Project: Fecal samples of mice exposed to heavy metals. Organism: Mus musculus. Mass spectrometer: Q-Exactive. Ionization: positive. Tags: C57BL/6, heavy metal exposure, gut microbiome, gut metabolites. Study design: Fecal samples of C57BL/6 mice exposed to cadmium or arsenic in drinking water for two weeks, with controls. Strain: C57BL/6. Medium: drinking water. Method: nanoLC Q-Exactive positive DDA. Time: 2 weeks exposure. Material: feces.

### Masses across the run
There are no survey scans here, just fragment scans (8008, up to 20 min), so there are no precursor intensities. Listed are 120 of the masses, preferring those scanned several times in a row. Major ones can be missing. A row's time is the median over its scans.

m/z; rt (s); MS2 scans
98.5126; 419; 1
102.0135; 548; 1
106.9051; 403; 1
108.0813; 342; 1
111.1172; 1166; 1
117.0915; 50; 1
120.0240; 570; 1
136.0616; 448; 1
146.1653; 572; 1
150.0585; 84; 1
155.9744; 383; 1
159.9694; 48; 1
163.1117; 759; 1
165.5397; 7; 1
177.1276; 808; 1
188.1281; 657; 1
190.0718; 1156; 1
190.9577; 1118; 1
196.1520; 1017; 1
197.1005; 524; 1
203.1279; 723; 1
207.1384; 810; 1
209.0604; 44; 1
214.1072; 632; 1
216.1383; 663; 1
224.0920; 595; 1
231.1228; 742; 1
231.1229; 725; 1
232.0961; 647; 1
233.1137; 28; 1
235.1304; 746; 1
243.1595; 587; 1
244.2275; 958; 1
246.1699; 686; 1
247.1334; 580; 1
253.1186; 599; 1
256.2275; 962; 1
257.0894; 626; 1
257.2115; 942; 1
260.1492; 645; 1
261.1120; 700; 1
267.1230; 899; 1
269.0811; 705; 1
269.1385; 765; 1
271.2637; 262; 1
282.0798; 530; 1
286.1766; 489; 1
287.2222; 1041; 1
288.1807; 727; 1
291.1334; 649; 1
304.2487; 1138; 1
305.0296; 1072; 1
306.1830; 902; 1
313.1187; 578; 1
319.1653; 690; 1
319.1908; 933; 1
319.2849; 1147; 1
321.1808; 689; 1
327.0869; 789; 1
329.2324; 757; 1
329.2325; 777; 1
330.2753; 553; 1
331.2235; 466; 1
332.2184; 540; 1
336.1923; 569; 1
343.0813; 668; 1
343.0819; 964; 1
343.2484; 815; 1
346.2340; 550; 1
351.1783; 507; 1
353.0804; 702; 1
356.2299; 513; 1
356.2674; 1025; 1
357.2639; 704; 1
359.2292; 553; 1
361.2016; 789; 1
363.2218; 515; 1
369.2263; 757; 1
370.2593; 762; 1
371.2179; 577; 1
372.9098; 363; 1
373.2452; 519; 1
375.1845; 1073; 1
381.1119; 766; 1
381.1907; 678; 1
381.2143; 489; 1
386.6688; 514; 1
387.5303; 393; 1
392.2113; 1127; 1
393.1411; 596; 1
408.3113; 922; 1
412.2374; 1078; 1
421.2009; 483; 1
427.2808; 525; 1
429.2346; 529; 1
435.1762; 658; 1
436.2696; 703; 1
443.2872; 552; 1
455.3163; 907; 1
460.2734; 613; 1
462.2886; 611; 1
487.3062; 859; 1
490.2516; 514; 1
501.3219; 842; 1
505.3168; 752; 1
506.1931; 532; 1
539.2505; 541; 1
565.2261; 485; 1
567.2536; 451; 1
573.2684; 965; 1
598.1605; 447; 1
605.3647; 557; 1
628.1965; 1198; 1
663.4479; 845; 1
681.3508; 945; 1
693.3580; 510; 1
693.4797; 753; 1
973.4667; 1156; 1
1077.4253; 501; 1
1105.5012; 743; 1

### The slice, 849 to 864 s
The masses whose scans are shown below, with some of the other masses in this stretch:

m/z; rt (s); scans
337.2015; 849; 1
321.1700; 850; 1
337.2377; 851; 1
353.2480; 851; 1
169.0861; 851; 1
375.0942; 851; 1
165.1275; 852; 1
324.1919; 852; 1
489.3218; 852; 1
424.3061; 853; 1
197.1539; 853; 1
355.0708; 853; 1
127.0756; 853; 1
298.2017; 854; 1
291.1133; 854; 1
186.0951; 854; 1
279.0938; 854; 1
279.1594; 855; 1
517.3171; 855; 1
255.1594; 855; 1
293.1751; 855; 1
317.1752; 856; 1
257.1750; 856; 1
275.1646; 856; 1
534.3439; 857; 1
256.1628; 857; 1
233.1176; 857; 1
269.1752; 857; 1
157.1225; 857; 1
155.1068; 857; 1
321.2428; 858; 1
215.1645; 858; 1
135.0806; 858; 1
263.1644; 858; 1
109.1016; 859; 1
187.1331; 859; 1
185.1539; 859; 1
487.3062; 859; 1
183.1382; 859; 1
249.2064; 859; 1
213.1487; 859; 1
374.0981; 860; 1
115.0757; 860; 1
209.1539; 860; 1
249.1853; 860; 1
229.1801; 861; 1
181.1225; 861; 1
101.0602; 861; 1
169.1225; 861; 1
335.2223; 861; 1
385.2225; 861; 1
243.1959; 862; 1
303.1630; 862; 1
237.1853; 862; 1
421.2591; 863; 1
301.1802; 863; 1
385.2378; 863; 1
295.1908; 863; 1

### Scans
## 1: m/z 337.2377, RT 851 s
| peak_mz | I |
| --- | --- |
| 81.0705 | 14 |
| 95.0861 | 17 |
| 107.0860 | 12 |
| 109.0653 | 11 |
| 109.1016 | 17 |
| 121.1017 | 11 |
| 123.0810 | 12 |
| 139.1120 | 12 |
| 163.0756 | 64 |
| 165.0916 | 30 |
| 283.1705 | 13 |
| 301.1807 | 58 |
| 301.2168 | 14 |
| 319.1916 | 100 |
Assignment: Ion C20H33O4+, likely [M+H]+ of C20H32O4; structure open. (p = 0.81).
Annotated peaks: 301.2168 C20H29O2+ (loss of 2 H2O) | 165.0916 C10H13O2+ | 163.0756 C10H11O2+ | 139.1120 C9H15O+ | 123.0810 C8H11O+ | 121.1017 C9H13+ | 109.1016 C8H13+ | 109.0653 C7H9O+ | 107.0860 C8H11+ | 95.0861 C7H11+ | 81.0705 C6H9+

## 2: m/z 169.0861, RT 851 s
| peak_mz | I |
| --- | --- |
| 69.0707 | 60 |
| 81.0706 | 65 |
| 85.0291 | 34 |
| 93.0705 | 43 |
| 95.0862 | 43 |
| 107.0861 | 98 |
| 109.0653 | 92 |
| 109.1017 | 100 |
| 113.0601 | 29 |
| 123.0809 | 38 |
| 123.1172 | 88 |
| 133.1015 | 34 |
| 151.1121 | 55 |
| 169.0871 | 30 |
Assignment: Ion C9H13O3+, likely [M+H]+ of C9H12O3; structure open. (p = 0.78).
Annotated peaks: 169.0871 C9H13O3+ (precursor) | 123.0809 C8H11O+ (loss of CH2O2) | 113.0601 C6H9O2+ (loss of C3H4O) | 109.0653 C7H9O+ (loss of C2H4O2) | 107.0861 C8H11+ (loss of CH2O3) | 95.0862 C7H11+ (loss of C2H2O3) | 93.0705 C7H9+ (loss of C2H4O3) | 85.0291 C4H5O2+ (loss of C5H8O) | 81.0706 C6H9+ (loss of C3H4O3) | 69.0707 C5H9+

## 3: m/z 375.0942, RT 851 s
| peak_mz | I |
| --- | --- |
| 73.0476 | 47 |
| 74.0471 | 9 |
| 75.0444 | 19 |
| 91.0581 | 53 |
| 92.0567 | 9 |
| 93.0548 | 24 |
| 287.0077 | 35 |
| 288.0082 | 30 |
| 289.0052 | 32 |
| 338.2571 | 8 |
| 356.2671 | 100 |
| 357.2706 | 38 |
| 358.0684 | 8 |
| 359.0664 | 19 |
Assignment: Fragments with one fitting formula: 93.0548 C3H9O3+, 75.0444 C3H7O2+.

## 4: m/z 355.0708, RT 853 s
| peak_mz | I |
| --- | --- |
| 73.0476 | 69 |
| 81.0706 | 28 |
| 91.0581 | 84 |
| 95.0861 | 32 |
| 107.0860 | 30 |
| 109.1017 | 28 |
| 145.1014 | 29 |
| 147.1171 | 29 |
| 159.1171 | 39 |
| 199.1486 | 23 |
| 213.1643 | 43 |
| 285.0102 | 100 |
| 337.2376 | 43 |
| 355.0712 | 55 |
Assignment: Fragments with one fitting formula: 147.1171 C11H15+, 145.1014 C11H13+, 109.1017 C8H13+, 107.0860 C8H11+, 95.0861 C7H11+, 81.0706 C6H9+.

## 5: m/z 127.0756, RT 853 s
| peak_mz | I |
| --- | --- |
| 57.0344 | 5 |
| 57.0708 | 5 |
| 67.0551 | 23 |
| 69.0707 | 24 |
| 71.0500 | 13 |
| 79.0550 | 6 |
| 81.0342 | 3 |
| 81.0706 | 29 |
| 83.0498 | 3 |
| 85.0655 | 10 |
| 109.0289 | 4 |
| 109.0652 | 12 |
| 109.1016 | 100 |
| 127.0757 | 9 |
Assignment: Ion C7H11O2+, likely [M+H]+ of C7H10O2; structure open. (p = 0.88).
Annotated peaks: 127.0757 C7H11O2+ (precursor) | 109.0652 C7H9O+ (loss of H2O) | 85.0655 C5H9O+ (loss of C2H2O) | 81.0706 C6H9+ (loss of CH2O2) | 79.0550 C6H7+ (loss of CH4O2) | 71.0500 C4H7O+ (loss of C3H4O) | 69.0707 C5H9+ (loss of C2H2O2) | 67.0551 C5H7+ (loss of C2H4O2) | 57.0708 C4H9+ (loss of C3H2O2) | 57.0344 C3H5O+ (loss of C4H6O)

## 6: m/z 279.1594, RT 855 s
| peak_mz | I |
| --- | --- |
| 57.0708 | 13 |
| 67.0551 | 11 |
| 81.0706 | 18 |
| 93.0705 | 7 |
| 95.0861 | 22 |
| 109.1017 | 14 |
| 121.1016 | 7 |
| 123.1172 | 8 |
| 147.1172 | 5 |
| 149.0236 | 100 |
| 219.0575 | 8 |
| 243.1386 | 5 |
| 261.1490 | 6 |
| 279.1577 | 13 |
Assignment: [M+H]+ of C16H22O4; a weak lead is Dibutyl phthalate, CCCCOC(=O)c1ccccc1C(=O)OCCCC or something close to it. (p = 0.64). Likely class: Benzene and substituted derivatives.
Annotated peaks: 279.1577 C16H23O4+ (precursor) | 261.1490 C16H21O3+ (loss of H2O) | 243.1386 C16H19O2+ (loss of 2 H2O) | 149.0236 C8H5O3+ | 147.1172 C11H15+ | 123.1172 C9H15+ | 121.1016 C9H13+ | 109.1017 C8H13+ | 95.0861 C7H11+ | 93.0705 C7H9+ | 81.0706 C6H9+ | 67.0551 C5H7+ | 57.0708 C4H9+

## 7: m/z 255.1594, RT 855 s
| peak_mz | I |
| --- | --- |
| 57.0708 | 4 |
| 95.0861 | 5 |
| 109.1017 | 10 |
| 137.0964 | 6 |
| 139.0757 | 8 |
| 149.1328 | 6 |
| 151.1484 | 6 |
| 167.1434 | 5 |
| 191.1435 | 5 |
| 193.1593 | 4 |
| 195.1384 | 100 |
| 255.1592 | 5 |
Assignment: The ion is C14H23O4+. (p = 0.99).
Annotated peaks: 255.1592 C14H23O4+ (precursor) | 195.1384 C12H19O2+ (loss of C2H4O2) | 191.1435 C13H19O+ (loss of CH2O2 + H2O) | 167.1434 C11H19O+ (loss of C3H4O3) | 151.1484 C11H19+ | 149.1328 C11H17+ | 139.0757 C8H11O2+ | 137.0964 C9H13O+ | 109.1017 C8H13+ | 95.0861 C7H11+ | 57.0708 C4H9+

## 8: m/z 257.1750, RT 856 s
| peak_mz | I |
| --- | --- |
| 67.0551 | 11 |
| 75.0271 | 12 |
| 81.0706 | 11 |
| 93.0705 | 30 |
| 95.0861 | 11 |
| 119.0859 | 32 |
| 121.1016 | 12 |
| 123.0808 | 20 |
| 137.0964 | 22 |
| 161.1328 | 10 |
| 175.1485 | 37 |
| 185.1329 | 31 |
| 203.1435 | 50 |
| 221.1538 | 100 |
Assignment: A weak lead: FA 14:2;O2, C14H24O4, [M+H]+. (p = 0.64).
Annotated peaks: 221.1538 C14H21O2+ (loss of 2 H2O) | 203.1435 C14H19O+ (loss of 3 H2O) | 185.1329 C14H17+ | 175.1485 C13H19+ | 161.1328 C12H17+ | 137.0964 C9H13O+ | 123.0808 C8H11O+ | 121.1016 C9H13+ | 119.0859 C9H11+ | 95.0861 C7H11+ | 93.0705 C7H9+ | 81.0706 C6H9+ | 67.0551 C5H7+

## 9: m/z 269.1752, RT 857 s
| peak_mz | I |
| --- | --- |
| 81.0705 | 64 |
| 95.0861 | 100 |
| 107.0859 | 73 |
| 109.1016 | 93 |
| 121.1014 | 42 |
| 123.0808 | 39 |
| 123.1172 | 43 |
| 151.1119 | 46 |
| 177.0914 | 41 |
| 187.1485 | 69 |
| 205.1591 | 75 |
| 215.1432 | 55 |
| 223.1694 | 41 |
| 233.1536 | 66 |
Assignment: The ion is C15H25O4+. (p = 1.00).
Annotated peaks: 233.1536 C15H21O2+ (loss of 2 H2O) | 223.1694 C14H23O2+ (loss of CH2O2) | 215.1432 C15H19O+ (loss of 3 H2O) | 205.1591 C14H21O+ (loss of CH2O2 + H2O) | 187.1485 C14H19+ | 151.1119 C10H15O+ | 123.1172 C9H15+ | 123.0808 C8H11O+ | 121.1014 C9H13+ | 109.1016 C8H13+ | 107.0859 C8H11+ | 95.0861 C7H11+ | 81.0705 C6H9+

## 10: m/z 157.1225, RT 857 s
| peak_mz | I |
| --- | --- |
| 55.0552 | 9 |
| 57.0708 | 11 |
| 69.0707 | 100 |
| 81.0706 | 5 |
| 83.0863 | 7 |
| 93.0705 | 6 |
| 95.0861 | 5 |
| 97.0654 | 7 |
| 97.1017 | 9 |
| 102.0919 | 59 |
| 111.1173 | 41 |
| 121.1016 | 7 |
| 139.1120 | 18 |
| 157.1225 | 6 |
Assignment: Ion C9H17O2+, likely [M+H]+ of C9H16O2; structure open. (p = 0.97). Likely class: Lactones.
Possible structures for C9H16O2 [M+H]+ (probability): Delta-nonalactone, CCCCC1CCCC(=O)O1 (0.05) | 5-butan-2-yl-3-methyloxolan-2-one, CCC(C)C1CC(C)C(=O)O1 (0.04) | 3-methyl-6-propyloxan-2-one, CCCC1CCC(C)C(=O)O1 (0.04) | 7-ethyl-3-methyloxepan-2-one, CCC1CCCC(C)C(=O)O1 (0.04) | not listed (0.83)
Annotated peaks: 157.1225 C9H17O2+ (precursor) | 139.1120 C9H15O+ (loss of H2O) | 121.1016 C9H13+ (loss of 2 H2O) | 111.1173 C8H15+ (loss of CH2O2) | 97.1017 C7H13+ (loss of C2H4O2) | 97.0654 C6H9O+ (loss of C3H8O) | 95.0861 C7H11+ (loss of C2H6O2) | 93.0705 C7H9+ | 83.0863 C6H11+ (loss of C3H6O2) | 81.0706 C6H9+ (loss of C3H8O2) | 69.0707 C5H9+ (loss of C4H8O2) | 57.0708 C4H9+ | 55.0552 C4H7+

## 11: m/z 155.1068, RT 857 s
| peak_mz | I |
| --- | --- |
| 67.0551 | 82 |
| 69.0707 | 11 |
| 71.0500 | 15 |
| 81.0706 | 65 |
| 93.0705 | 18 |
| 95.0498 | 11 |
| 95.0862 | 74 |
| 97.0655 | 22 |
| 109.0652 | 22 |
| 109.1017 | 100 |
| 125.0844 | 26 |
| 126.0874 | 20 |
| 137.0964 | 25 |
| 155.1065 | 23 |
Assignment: The ion is C9H15O2+. (p = 1.00).
Annotated peaks: 155.1065 C9H15O2+ (precursor) | 137.0964 C9H13O+ (loss of H2O) | 109.1017 C8H13+ (loss of CH2O2) | 109.0652 C7H9O+ (loss of C2H6O) | 97.0655 C6H9O+ (loss of C3H6O) | 95.0862 C7H11+ (loss of C2H4O2) | 95.0498 C6H7O+ (loss of C3H8O) | 93.0705 C7H9+ (loss of C2H6O2) | 81.0706 C6H9+ (loss of C3H6O2) | 71.0500 C4H7O+ (loss of C5H8O) | 69.0707 C5H9+ (loss of C4H6O2) | 67.0551 C5H7+ (loss of C4H8O2)

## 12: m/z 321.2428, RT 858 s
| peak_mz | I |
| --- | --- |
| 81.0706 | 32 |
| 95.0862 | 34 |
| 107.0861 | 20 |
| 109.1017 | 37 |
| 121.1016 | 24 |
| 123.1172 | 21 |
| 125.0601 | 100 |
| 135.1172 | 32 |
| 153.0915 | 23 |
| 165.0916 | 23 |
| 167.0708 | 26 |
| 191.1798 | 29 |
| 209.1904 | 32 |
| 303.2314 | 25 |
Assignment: The ion is C20H33O3+. (p = 1.00).
Annotated peaks: 209.1904 C14H25O+ | 191.1798 C14H23+ | 167.0708 C9H11O3+ | 165.0916 C10H13O2+ | 153.0915 C9H13O2+ | 135.1172 C10H15+ | 125.0601 C7H9O2+ | 123.1172 C9H15+ | 121.1016 C9H13+ | 109.1017 C8H13+ | 107.0861 C8H11+ | 95.0862 C7H11+ | 81.0706 C6H9+

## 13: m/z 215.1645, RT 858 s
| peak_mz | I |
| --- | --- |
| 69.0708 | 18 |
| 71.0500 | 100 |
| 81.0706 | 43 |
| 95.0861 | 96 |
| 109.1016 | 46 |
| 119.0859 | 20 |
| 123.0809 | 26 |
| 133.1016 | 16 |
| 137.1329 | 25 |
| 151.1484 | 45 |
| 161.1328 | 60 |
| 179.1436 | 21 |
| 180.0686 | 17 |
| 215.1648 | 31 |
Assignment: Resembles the [M+H]+ spectrum of 3-Hydroxydecanoic acid (CCCCCCCC(O)CC(=O)O, m/z 189.1485); the precursor differs by +C2H2. (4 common, 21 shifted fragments) Likely C12H22O3, observed as [M+H]+. The scaffold is a hypothesis.
Annotated peaks: 215.1648 C12H23O3+ (precursor) | 179.1436 C12H19O+ (loss of 2 H2O) | 161.1328 C12H17+ (loss of 3 H2O) | 137.1329 C10H17+ (loss of C2H6O3) | 133.1016 C10H13+ | 119.0859 C9H11+ | 109.1016 C8H13+ | 95.0861 C7H11+ | 81.0706 C6H9+ | 71.0500 C4H7O+ | 69.0708 C5H9+

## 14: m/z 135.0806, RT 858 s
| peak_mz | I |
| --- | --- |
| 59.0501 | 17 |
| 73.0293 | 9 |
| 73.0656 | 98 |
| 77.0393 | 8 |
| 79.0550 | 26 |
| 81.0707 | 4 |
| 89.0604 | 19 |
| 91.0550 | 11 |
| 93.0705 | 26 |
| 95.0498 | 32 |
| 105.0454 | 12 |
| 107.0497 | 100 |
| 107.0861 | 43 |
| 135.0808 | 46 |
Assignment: The ion is C9H11O+. (p = 1.00).
Annotated peaks: 135.0808 C9H11O+ (precursor) | 107.0861 C8H11+ (loss of CO) | 107.0497 C7H7O+ (loss of C2H4) | 95.0498 C6H7O+ (loss of C3H4) | 93.0705 C7H9+ (loss of C2H2O) | 91.0550 C7H7+ (loss of C2H4O) | 81.0707 C6H9+ (loss of C3H2O) | 79.0550 C6H7+ (loss of C3H4O) | 77.0393 C6H5+ (loss of C3H6O) | 59.0501 C3H7O+ (loss of C6H4)

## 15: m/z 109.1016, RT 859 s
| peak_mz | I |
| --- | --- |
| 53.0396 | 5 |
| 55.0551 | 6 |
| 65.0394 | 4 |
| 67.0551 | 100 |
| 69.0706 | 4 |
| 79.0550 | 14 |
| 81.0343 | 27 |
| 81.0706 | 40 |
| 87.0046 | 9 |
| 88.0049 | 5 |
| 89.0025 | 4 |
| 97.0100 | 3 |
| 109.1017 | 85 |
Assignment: The ion is C8H13+. (p = 0.97).
Annotated peaks: 109.1017 C8H13+ (precursor) | 81.0706 C6H9+ (loss of C2H4) | 79.0550 C6H7+ (loss of C2H6) | 67.0551 C5H7+ (loss of C3H6) | 55.0551 C4H7+ (loss of C4H6) | 53.0396 C4H5+ (loss of C4H8)

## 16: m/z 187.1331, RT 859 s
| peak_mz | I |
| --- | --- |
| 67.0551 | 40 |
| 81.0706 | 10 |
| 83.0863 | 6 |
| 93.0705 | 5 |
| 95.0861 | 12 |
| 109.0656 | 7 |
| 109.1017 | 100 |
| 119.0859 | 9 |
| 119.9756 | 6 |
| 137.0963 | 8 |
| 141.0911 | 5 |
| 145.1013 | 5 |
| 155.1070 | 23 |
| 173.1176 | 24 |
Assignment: The ion is C10H19O3+. (p = 1.00).
Annotated peaks: 173.1176 C9H17O3+ (loss of CH2) | 155.1070 C9H15O2+ (loss of CH4O) | 141.0911 C8H13O2+ (loss of C2H6O) | 137.0963 C9H13O+ | 119.0859 C9H11+ | 109.1017 C8H13+ (loss of C2H6O3) | 109.0656 C7H9O+ | 95.0861 C7H11+ (loss of C3H8O3) | 93.0705 C7H9+ | 83.0863 C6H11+ | 81.0706 C6H9+ | 67.0551 C5H7+

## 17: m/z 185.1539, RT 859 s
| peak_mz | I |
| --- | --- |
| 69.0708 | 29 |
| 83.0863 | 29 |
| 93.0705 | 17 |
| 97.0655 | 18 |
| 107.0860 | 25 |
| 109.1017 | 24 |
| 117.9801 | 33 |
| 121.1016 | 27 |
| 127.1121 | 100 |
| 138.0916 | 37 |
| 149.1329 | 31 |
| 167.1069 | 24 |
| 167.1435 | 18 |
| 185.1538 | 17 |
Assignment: Ion C11H21O2+, likely [M+H]+ of C11H20O2; structure open. (p = 0.93).
Annotated peaks: 185.1538 C11H21O2+ (precursor) | 167.1435 C11H19O+ (loss of H2O) | 149.1329 C11H17+ (loss of 2 H2O) | 127.1121 C8H15O+ (loss of C3H6O) | 121.1016 C9H13+ | 109.1017 C8H13+ (loss of C3H8O2) | 107.0860 C8H11+ | 97.0655 C6H9O+ (loss of C5H12O) | 93.0705 C7H9+ | 83.0863 C6H11+ | 69.0708 C5H9+

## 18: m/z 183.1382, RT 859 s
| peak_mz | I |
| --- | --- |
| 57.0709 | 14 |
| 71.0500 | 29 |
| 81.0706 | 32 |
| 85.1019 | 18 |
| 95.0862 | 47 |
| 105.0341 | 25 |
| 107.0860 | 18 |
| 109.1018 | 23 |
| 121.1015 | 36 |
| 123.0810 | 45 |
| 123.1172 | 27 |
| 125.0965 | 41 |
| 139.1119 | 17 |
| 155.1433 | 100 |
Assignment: The ion is C11H19O2+. (p = 1.00).
Possible structures for C11H20O3 [M+H-H2O]+ (probability): 4-heptanoyl butyric acid, CCCCCCC(=O)CCCC(=O)O (0.32) | not listed (0.68)
Annotated peaks: 155.1433 C10H19O+ (loss of CO) | 139.1119 C9H15O+ (loss of C2H4O) | 125.0965 C8H13O+ (loss of C3H6O) | 123.1172 C9H15+ (loss of C2H4O2) | 123.0810 C8H11O+ (loss of C3H8O) | 121.1015 C9H13+ (loss of C2H6O2) | 109.1018 C8H13+ (loss of C3H6O2) | 107.0860 C8H11+ (loss of C3H8O2) | 95.0862 C7H11+ (loss of C4H8O2) | 85.1019 C6H13+ (loss of C5H6O2) | 81.0706 C6H9+ | 71.0500 C4H7O+ | 57.0709 C4H9+

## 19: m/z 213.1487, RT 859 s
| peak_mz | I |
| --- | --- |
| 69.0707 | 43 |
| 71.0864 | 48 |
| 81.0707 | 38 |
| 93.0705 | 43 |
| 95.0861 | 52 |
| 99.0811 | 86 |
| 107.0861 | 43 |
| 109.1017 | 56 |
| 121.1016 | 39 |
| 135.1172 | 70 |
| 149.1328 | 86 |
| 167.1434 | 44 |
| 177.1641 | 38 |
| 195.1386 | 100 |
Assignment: The ion is C12H21O3+. (p = 1.00).
Annotated peaks: 195.1386 C12H19O2+ (loss of H2O) | 167.1434 C11H19O+ (loss of CH2O2) | 149.1328 C11H17+ (loss of CH2O2 + H2O) | 135.1172 C10H15+ (loss of C2H6O3) | 121.1016 C9H13+ (loss of C3H8O3) | 109.1017 C8H13+ | 107.0861 C8H11+ | 99.0811 C6H11O+ | 95.0861 C7H11+ | 93.0705 C7H9+ | 81.0707 C6H9+ | 71.0864 C5H11+ | 69.0707 C5H9+

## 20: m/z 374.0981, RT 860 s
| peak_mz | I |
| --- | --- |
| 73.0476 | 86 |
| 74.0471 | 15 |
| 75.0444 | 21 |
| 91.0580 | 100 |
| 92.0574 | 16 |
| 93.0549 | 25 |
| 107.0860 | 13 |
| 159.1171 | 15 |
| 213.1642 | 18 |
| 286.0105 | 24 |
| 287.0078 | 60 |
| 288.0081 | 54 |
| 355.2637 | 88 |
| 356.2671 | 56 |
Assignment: Fragments with one fitting formula: 159.1171 C12H15+, 107.0860 C8H11+, 93.0549 C3H9O3+, 75.0444 C3H7O2+.

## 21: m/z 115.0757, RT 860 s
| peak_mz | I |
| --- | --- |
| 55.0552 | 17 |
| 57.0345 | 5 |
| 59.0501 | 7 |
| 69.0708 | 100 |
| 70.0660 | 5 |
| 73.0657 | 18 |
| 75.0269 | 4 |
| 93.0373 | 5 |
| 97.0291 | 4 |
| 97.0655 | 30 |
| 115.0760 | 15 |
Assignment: Ion C6H11O2+, likely [M+H]+ of C6H10O2; structure open. (p = 0.99). Likely class: Lactones.
Annotated peaks: 115.0760 C6H11O2+ (precursor) | 97.0655 C6H9O+ (loss of H2O) | 73.0657 C4H9O+ (loss of C2H2O) | 69.0708 C5H9+ (loss of CH2O2) | 59.0501 C3H7O+ (loss of C3H4O) | 57.0345 C3H5O+ (loss of C3H6O) | 55.0552 C4H7+ (loss of C2H4O2)

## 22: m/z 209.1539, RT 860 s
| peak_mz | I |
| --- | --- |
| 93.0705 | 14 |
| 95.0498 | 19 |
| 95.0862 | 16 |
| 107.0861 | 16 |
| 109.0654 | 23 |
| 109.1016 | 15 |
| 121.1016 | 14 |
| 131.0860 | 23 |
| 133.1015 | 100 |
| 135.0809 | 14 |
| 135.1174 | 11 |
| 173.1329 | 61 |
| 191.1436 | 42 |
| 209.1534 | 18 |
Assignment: The ion is C13H21O2+. (p = 1.00).
Annotated peaks: 209.1534 C13H21O2+ (precursor) | 191.1436 C13H19O+ (loss of H2O) | 173.1329 C13H17+ (loss of 2 H2O) | 135.1174 C10H15+ (loss of C3H6O2) | 135.0809 C9H11O+ (loss of C4H10O) | 133.1015 C10H13+ (loss of C3H8O2) | 131.0860 C10H11+ | 121.1016 C9H13+ (loss of C4H8O2) | 109.1016 C8H13+ | 109.0654 C7H9O+ | 107.0861 C8H11+ | 95.0862 C7H11+ | 95.0498 C6H7O+ | 93.0705 C7H9+

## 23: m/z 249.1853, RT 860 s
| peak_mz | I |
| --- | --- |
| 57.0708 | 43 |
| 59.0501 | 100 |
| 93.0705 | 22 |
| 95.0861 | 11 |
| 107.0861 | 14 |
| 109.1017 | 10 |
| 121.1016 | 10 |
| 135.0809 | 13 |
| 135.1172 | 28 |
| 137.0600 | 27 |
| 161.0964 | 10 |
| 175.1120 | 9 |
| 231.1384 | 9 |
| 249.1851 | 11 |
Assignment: The ion is C16H25O2+. (p = 0.99).
Annotated peaks: 249.1851 C16H25O2+ (precursor) | 175.1120 C12H15O+ (loss of C4H10O) | 161.0964 C11H13O+ (loss of C5H12O) | 137.0600 C8H9O2+ | 135.1172 C10H15+ | 135.0809 C9H11O+ | 121.1016 C9H13+ | 109.1017 C8H13+ | 107.0861 C8H11+ | 95.0861 C7H11+ | 93.0705 C7H9+ | 59.0501 C3H7O+ | 57.0708 C4H9+

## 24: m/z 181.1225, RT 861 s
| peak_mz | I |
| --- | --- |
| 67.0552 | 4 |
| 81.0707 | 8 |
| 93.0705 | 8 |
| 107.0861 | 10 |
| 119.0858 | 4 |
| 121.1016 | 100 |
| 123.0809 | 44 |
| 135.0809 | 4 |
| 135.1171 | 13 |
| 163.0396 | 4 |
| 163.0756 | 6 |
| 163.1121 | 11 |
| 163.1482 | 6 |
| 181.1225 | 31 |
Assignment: The ion is C11H17O2+. (p = 1.00).
Annotated peaks: 181.1225 C11H17O2+ (precursor) | 163.1121 C11H15O+ (loss of H2O) | 135.1171 C10H15+ (loss of CH2O2) | 135.0809 C9H11O+ (loss of C2H6O) | 123.0809 C8H11O+ (loss of C3H6O) | 121.1016 C9H13+ (loss of C2H4O2) | 107.0861 C8H11+ (loss of C3H6O2) | 93.0705 C7H9+ (loss of C4H8O2) | 81.0707 C6H9+

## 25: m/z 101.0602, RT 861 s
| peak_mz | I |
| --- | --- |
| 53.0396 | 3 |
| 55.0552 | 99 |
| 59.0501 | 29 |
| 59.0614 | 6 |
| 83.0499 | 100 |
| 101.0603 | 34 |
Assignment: The ion is C5H9O2+. (p = 1.00). Likely class: Lactones.
Annotated peaks: 101.0603 C5H9O2+ (precursor) | 83.0499 C5H7O+ (loss of H2O) | 59.0501 C3H7O+ (loss of C2H2O) | 55.0552 C4H7+ (loss of CH2O2)

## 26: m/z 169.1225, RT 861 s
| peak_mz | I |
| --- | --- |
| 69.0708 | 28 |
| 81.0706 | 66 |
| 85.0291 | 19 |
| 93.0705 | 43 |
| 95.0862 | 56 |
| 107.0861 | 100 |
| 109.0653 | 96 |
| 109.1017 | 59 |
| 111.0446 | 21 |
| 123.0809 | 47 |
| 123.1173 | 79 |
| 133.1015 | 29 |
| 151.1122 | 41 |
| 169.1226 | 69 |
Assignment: The ion is C10H17O2+. (p = 1.00).
Annotated peaks: 169.1226 C10H17O2+ (precursor) | 151.1122 C10H15O+ (loss of H2O) | 133.1015 C10H13+ (loss of 2 H2O) | 123.1173 C9H15+ (loss of CH2O2) | 123.0809 C8H11O+ (loss of C2H6O) | 111.0446 C6H7O2+ (loss of C4H10) | 109.1017 C8H13+ (loss of C2H4O2) | 109.0653 C7H9O+ (loss of C3H8O) | 107.0861 C8H11+ (loss of C2H6O2) | 95.0862 C7H11+ (loss of C3H6O2) | 93.0705 C7H9+ (loss of C3H8O2) | 85.0291 C4H5O2+ (loss of C6H12) | 81.0706 C6H9+ (loss of C4H8O2) | 69.0708 C5H9+

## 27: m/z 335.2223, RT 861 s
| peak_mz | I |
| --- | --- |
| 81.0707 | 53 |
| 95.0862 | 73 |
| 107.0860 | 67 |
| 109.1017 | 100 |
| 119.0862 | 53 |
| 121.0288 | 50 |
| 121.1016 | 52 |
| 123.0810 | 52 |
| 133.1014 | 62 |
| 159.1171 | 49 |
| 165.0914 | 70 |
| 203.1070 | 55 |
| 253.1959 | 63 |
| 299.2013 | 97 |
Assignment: The ion is C20H31O4+. (p = 1.00).
Annotated peaks: 299.2013 C20H27O2+ (loss of 2 H2O) | 253.1959 C19H25+ | 203.1070 C13H15O2+ | 165.0914 C10H13O2+ | 159.1171 C12H15+ | 133.1014 C10H13+ | 123.0810 C8H11O+ | 121.1016 C9H13+ | 121.0288 C7H5O2+ | 119.0862 C9H11+ | 109.1017 C8H13+ | 107.0860 C8H11+ | 95.0862 C7H11+ | 81.0707 C6H9+

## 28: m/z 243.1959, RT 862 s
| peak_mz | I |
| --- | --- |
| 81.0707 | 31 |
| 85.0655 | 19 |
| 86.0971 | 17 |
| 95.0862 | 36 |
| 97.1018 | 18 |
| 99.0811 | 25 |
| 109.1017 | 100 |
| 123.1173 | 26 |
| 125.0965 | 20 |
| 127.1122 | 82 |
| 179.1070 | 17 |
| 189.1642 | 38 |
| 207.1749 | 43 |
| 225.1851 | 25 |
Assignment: Neutral losses: H2O to 225.1851, 2 H2O to 207.1749, 3 H2O to 189.1642. Fragments with one fitting formula: 127.1122 C8H15O+, 125.0965 C8H13O+, 123.1173 C9H15+, 109.1017 C8H13+, 99.0811 C6H11O+, 97.1018 C7H13+, 95.0862 C7H11+, 85.0655 C5H9O+, 81.0707 C6H9+.

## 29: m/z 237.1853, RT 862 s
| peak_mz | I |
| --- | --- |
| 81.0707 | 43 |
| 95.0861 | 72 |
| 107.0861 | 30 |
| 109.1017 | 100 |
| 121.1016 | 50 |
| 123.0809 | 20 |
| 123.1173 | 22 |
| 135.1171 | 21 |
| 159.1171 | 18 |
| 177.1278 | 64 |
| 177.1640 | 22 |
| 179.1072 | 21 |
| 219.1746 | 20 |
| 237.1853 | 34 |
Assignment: The ion is C15H25O2+. (p = 1.00).
Annotated peaks: 237.1853 C15H25O2+ (precursor) | 219.1746 C15H23O+ (loss of H2O) | 179.1072 C11H15O2+ (loss of C4H10) | 177.1640 C13H21+ (loss of C2H4O2) | 177.1278 C12H17O+ (loss of C3H8O) | 159.1171 C12H15+ | 135.1171 C10H15+ | 123.1173 C9H15+ | 123.0809 C8H11O+ | 121.1016 C9H13+ | 109.1017 C8H13+ | 107.0861 C8H11+ | 95.0861 C7H11+ | 81.0707 C6H9+

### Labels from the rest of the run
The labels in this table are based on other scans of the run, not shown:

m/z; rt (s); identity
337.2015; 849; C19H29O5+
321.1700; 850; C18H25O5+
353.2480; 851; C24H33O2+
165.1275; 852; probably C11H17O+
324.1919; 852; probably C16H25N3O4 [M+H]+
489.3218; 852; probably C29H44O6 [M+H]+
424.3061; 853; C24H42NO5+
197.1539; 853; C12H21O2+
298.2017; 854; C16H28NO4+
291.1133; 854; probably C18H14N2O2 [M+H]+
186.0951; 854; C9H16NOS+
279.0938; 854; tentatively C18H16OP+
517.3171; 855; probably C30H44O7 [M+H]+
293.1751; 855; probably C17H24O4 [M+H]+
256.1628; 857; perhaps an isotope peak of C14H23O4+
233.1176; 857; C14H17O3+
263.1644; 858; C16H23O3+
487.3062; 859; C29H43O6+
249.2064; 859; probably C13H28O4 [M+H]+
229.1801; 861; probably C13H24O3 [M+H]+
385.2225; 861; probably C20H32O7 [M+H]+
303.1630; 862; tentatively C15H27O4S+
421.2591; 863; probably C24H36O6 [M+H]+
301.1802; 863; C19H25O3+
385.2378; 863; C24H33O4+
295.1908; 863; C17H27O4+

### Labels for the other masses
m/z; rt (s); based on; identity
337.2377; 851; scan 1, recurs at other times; probably C20H32O4 [M+H]+ (perhaps background, or a peak's tail)
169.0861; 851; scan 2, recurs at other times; probably C9H12O3 [M+H]+ (perhaps background, or a peak's tail)
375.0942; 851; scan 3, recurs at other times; unknown (perhaps background, or a peak's tail)
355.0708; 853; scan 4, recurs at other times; unknown (perhaps background, or a peak's tail)
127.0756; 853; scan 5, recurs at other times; probably C7H10O2 [M+H]+ (perhaps background, or a peak's tail)
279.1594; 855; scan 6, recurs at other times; tentatively Dibutyl phthalate or an isomer, C16H22O4 [M+H]+, usually a lab contaminant (perhaps background, or a peak's tail)
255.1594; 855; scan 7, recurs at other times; C14H23O4+ (perhaps background, or a peak's tail)
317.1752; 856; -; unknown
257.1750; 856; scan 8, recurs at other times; tentatively FA 14:2;O2, C14H24O4 [M+H]+ (perhaps background, or a peak's tail)
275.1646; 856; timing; probably [M+H-H2O]+ of the molecule that gives 293.1751 (C17H24O4)
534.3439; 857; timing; probably [M+NH4]+ of the molecule that gives 517.3171 (C30H44O7)
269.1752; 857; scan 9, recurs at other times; C15H25O4+ (perhaps background, or a peak's tail)
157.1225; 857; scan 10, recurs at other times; probably C9H16O2 [M+H]+ (perhaps background, or a peak's tail)
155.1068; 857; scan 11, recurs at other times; C9H15O2+ (perhaps background, or a peak's tail)
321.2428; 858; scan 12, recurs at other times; C20H33O3+ (perhaps background, or a peak's tail)
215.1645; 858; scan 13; probably C12H22O3 [M+H]+
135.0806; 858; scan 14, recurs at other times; C9H11O+ (perhaps background, or a peak's tail)
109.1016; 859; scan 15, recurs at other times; C8H13+ (perhaps background, or a peak's tail)
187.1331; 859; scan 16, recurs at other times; C10H19O3+ (perhaps background, or a peak's tail)
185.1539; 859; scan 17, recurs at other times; probably C11H20O2 [M+H]+ (perhaps background, or a peak's tail)
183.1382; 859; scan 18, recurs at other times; C11H19O2+ (perhaps background, or a peak's tail)
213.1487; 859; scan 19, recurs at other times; C12H21O3+ (perhaps background, or a peak's tail)
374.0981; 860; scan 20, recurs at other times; unknown (perhaps background, or a peak's tail)
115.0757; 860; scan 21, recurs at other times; probably C6H10O2 [M+H]+ (perhaps background, or a peak's tail)
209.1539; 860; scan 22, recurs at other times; C13H21O2+ (perhaps background, or a peak's tail)
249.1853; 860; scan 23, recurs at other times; C16H25O2+ (perhaps background, or a peak's tail)
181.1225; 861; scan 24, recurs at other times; C11H17O2+ (perhaps background, or a peak's tail)
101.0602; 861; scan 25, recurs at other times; C5H9O2+ (perhaps background, or a peak's tail)
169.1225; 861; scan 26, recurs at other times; C10H17O2+ (perhaps background, or a peak's tail)
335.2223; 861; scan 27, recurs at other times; C20H31O4+ (perhaps background, or a peak's tail)
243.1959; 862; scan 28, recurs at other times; unknown (perhaps background, or a peak's tail)
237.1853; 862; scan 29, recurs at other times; C15H25O2+ (perhaps background, or a peak's tail)

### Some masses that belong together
- At 855 s, 2 masses probably come from one molecule, C30H44O7: 517.3171 [M+H]+ and 534.3439 [M+NH4]+.
- At 855 s, 2 masses probably come from one molecule, C17H24O4: 293.1751 [M+H]+ and 275.1646 [M+H-H2O]+.